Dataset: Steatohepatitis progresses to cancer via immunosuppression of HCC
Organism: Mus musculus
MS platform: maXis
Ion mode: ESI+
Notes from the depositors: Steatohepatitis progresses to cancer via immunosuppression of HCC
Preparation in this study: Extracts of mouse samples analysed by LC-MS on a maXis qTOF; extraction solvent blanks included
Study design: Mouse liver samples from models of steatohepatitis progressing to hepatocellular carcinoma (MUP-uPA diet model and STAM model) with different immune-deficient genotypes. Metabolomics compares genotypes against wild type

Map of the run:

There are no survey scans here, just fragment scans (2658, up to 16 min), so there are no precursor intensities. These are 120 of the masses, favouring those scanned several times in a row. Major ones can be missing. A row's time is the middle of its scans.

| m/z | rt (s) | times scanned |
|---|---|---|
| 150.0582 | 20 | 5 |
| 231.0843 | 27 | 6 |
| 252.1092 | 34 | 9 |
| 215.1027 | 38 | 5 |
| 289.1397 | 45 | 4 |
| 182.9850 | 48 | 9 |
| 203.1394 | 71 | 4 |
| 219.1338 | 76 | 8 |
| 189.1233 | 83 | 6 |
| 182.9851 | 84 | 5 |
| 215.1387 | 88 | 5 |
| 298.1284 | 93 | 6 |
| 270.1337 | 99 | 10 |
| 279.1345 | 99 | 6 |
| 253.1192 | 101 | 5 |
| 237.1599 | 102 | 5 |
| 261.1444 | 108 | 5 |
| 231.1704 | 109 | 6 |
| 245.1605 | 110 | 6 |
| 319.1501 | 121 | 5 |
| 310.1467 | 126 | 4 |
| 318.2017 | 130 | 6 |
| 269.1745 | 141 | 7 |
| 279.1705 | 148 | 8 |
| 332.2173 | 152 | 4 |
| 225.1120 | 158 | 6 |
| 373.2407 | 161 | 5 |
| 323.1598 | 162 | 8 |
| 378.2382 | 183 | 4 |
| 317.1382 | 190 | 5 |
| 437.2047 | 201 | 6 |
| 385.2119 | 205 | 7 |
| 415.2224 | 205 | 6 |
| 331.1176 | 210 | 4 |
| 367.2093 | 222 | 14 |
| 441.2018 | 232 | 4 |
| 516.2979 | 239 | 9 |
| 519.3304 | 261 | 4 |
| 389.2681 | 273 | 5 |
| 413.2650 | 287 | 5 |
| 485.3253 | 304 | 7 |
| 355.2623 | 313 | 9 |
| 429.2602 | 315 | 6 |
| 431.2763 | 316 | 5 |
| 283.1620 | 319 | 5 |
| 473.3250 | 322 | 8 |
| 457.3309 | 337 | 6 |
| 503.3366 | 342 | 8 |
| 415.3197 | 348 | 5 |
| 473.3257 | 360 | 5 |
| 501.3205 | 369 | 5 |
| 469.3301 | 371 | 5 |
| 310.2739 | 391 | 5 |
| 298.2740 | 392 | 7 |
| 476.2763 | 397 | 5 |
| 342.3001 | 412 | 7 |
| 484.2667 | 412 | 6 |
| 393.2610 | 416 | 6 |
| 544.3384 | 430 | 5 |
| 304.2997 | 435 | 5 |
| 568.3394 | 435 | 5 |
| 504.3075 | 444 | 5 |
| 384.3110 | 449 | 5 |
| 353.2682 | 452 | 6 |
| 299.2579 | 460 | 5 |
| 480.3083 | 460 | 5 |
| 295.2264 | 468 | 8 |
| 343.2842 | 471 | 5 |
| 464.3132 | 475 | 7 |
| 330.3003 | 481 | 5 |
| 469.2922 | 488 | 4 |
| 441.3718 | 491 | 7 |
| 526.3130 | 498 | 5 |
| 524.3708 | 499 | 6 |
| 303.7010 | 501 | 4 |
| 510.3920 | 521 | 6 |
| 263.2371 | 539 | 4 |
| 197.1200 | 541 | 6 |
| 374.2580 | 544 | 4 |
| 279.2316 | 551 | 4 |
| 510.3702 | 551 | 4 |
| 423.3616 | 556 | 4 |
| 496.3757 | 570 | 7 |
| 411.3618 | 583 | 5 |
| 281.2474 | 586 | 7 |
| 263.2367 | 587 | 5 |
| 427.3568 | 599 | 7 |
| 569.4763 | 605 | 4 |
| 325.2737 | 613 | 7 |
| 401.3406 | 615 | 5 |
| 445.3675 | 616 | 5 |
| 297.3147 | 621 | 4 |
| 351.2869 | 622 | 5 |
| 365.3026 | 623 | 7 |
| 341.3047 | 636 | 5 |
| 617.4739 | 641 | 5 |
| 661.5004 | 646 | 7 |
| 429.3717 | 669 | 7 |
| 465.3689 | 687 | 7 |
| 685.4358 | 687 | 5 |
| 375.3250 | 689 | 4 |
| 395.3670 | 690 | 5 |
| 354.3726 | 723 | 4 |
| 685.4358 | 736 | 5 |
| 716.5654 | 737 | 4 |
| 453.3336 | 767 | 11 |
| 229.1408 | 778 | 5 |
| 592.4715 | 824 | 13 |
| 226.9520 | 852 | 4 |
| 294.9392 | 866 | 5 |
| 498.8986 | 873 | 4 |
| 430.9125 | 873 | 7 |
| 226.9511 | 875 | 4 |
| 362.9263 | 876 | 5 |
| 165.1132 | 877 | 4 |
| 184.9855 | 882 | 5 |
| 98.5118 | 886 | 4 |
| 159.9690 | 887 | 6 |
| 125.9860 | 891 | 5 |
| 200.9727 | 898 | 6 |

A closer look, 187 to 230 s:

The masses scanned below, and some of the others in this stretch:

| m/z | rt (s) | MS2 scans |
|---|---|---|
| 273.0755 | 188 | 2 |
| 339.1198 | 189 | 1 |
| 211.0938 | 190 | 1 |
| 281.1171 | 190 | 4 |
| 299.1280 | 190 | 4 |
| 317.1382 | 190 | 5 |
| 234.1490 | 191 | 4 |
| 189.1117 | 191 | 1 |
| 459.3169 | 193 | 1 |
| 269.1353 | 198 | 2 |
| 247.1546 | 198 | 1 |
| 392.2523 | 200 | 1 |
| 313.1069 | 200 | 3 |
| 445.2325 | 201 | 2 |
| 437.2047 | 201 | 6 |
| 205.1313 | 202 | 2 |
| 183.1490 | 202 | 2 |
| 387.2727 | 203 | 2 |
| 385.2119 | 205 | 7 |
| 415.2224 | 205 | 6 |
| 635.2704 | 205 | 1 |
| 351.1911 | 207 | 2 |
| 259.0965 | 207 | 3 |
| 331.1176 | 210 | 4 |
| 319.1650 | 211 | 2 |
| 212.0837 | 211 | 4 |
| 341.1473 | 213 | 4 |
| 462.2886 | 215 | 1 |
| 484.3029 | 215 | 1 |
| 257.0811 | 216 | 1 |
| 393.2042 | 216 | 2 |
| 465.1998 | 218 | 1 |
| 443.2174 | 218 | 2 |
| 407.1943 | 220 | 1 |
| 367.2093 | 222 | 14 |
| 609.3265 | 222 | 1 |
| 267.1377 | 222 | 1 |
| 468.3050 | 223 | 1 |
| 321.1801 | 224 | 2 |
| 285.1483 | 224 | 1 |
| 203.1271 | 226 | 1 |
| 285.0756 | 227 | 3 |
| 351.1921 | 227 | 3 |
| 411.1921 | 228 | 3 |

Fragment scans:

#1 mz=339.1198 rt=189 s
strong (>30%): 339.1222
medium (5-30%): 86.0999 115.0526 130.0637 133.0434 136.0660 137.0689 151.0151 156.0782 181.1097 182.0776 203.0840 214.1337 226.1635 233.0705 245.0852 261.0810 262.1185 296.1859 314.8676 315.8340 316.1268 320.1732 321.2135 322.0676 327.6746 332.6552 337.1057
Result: Ion formula probably C18H20NaO5+.

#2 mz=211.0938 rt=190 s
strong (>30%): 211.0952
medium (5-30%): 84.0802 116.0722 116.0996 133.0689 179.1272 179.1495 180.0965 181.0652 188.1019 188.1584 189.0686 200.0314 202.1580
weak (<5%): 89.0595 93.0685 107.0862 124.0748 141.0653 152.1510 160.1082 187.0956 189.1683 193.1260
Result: Low-mass fragments fit 160.1082 C6H14N3O2+, 141.0653 C6H9N2O2+, 89.0595 C4H9O2+. Commonly read as 89.0595 (polyethylene glycol unit), though other structures fit. No confident formula. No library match.

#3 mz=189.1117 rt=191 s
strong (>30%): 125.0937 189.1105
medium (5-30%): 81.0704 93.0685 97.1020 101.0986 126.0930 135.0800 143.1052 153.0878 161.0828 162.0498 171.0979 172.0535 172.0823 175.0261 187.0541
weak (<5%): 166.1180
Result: Precursor loses 3 H2O to 135.0800. Low-mass fragments fit 81.0704 C6H9+. No confident formula. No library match.

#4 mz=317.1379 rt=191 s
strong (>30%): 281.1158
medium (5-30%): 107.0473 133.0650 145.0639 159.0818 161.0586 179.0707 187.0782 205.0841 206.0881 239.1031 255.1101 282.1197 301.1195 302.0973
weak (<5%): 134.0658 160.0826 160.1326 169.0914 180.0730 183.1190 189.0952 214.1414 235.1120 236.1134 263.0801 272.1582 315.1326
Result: Ion formula probably C18H21O5+. A better scan would help confirm this.

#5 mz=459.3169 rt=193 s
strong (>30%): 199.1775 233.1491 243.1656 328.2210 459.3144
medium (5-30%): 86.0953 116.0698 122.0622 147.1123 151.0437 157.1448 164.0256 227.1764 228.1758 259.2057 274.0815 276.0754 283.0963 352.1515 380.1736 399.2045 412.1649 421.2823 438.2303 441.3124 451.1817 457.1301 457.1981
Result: Low-mass fragments fit 157.1448 C7H17N4+, 147.1123 C6H15N2O2+. No confident formula. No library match.

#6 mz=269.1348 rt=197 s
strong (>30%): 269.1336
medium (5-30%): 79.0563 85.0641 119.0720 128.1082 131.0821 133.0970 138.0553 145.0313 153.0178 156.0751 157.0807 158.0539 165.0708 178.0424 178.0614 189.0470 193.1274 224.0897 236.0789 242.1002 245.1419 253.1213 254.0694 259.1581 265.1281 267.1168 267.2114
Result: Low-mass fragments fit 133.0970 C5H13N2O2+, 131.0821 C5H11N2O2+. No confident formula. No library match.

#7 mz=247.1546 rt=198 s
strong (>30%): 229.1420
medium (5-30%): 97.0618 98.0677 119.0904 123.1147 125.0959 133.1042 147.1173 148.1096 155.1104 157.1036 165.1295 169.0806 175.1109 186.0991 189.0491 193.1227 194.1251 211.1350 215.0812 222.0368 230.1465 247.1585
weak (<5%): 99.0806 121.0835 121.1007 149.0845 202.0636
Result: Ion formula probably C12H23O5+. A better scan would help confirm this.

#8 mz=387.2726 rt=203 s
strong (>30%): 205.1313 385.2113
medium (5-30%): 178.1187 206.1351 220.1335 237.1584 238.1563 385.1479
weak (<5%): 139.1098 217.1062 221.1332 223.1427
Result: The ion is C20H36N4NaO2+. A better scan would help confirm this.
Peaks:
- 205.1313 C10H18N2NaO+
- 220.1335 C13H18NO2+
- 237.1584 C11H22N2NaO2+
- 238.1563 C15H21NNa+

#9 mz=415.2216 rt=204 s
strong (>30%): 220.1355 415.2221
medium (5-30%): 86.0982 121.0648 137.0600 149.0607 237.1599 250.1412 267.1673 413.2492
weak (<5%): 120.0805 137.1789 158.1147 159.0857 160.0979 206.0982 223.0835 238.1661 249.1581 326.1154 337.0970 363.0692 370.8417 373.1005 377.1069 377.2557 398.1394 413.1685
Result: The ion is C23H31N2O5+. A better scan would help confirm this.

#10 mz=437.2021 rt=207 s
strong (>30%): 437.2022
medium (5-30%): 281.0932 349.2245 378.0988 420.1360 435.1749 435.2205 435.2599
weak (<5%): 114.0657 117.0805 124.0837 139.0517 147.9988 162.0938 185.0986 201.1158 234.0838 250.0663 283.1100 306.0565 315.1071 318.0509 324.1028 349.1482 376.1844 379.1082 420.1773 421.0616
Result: Precursor loses NH3 to 420.1773. Low-mass fragments fit 114.0657 C4H8N3O+. No confident formula. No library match.

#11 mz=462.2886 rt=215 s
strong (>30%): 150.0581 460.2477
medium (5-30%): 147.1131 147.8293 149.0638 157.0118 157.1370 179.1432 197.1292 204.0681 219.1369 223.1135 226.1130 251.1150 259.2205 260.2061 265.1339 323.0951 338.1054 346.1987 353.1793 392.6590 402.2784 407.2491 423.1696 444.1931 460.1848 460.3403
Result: Low-mass fragments fit 147.1131 C6H15N2O2+. No confident formula. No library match.

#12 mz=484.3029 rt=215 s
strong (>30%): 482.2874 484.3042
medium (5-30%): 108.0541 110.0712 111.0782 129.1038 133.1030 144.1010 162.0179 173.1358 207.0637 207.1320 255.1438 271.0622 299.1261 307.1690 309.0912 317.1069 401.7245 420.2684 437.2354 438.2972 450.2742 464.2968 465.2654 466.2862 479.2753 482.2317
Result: Precursor loses HF to 464.2968, CH2O2 to 438.2972. Low-mass fragments fit 110.0712 C5H8N3+. Commonly read as 110.0712 (histidine immonium), though other structures fit. No confident formula. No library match.

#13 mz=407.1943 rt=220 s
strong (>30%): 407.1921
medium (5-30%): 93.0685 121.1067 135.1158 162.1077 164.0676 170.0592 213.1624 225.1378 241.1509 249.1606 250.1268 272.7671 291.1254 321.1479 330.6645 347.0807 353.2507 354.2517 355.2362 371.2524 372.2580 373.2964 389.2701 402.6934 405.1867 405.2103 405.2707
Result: The ion is C22H28N2NaO4+. This ion alone may not settle the call.

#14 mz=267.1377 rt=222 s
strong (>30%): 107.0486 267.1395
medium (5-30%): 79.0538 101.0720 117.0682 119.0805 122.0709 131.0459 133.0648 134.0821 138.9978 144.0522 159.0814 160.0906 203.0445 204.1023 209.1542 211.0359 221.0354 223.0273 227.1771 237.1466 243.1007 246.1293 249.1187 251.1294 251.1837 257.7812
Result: Ion formula probably C18H19O2+. Some main peaks are unassigned, so the spectrum may be mixed.

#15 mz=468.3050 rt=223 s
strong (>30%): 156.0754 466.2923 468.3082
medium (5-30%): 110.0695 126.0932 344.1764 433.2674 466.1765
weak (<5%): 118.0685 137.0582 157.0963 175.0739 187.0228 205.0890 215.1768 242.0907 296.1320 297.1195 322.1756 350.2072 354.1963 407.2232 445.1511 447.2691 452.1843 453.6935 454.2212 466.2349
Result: Ion formula probably C24H42N3O6+. A better scan would help confirm this.

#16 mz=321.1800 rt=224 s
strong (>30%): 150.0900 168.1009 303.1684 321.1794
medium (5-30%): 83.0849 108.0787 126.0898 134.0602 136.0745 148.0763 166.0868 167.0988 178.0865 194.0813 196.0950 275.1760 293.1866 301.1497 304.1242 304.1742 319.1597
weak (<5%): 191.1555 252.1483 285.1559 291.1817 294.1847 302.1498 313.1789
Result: Ion formula probably C17H25N2O4+. A better scan would help confirm this.

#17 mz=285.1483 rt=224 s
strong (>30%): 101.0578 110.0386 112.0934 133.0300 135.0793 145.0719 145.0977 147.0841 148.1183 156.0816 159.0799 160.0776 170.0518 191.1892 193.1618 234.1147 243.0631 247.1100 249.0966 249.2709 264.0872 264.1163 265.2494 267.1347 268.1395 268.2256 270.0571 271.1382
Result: The ion is C18H21O3+. A better scan would help confirm this.

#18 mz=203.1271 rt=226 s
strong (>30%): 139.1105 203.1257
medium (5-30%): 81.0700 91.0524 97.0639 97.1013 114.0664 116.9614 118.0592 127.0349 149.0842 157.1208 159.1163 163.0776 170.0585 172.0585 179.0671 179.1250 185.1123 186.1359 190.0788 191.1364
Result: Precursor loses CH2O2 to 157.1208, CH2O2 + H2O to 139.1105. Low-mass fragments fit 114.0664 C4H8N3O+, 97.1013 C7H13+, 81.0700 C6H9+. No confident formula. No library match.

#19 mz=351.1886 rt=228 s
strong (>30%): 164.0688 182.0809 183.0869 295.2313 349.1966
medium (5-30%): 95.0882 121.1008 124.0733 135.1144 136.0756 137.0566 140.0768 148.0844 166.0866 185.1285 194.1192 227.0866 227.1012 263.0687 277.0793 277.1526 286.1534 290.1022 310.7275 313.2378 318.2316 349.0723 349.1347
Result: Ion formula probably C16H28N2NaO5+.

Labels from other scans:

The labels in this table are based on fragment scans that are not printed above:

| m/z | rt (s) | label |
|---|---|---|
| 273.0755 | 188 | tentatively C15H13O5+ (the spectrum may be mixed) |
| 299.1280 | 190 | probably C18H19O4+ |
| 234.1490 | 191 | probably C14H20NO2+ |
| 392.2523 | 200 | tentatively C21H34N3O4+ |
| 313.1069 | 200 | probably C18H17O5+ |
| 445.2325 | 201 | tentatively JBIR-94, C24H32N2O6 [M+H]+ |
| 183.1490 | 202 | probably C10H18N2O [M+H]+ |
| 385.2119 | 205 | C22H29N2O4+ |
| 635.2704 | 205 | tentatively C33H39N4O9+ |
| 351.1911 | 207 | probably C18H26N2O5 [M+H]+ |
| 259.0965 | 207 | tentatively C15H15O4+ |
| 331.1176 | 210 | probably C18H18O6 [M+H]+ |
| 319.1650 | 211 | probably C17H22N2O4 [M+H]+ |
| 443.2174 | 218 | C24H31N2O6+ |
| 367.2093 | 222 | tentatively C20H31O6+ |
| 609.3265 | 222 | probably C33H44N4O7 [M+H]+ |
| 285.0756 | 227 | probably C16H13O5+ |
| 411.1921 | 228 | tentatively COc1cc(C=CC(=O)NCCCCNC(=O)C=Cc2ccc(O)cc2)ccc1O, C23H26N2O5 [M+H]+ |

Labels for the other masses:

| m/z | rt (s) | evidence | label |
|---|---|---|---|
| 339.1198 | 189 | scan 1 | tentatively C18H20NaO5+ |
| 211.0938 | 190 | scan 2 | unknown |
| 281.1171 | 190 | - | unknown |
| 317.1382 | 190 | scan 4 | tentatively C18H21O5+ |
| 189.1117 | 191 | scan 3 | unknown |
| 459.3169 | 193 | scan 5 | unknown |
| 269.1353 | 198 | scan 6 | unknown |
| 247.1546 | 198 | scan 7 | tentatively C12H23O5+ |
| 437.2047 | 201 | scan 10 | unknown |
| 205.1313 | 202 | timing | probably [M+Na]+ of the molecule that gives 183.1490 (C10H18N2O) |
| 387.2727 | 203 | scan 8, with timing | probably [2M+Na]+ of the molecule that gives 183.1490 (C10H18N2O) |
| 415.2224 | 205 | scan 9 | probably C23H31N2O5+ |
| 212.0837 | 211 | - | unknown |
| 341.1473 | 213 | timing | probably [M+Na]+ of the molecule that gives 319.1650 (C17H22N2O4) |
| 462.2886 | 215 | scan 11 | unknown |
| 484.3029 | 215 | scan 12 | unknown |
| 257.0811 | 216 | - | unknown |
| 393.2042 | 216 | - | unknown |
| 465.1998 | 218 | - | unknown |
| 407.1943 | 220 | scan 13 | probably C22H28N2NaO4+ |
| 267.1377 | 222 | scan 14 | tentatively C18H19O2+ (the spectrum may be mixed) |
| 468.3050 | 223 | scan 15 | tentatively C24H42N3O6+ |
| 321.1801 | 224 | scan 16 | tentatively C17H25N2O4+ |
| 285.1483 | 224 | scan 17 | probably C18H21O3+ |
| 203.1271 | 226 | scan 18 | unknown |
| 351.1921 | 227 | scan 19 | tentatively C16H28N2NaO5+ |

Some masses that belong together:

- At 202 s, 3 masses probably come from one molecule, C10H18N2O: 183.1490 [M+H]+, 205.1313 [M+Na]+ and 387.2727 [2M+Na]+.
- At 211 s, 2 masses probably come from one molecule, C17H22N2O4: 319.1650 [M+H]+ and 341.1473 [M+Na]+.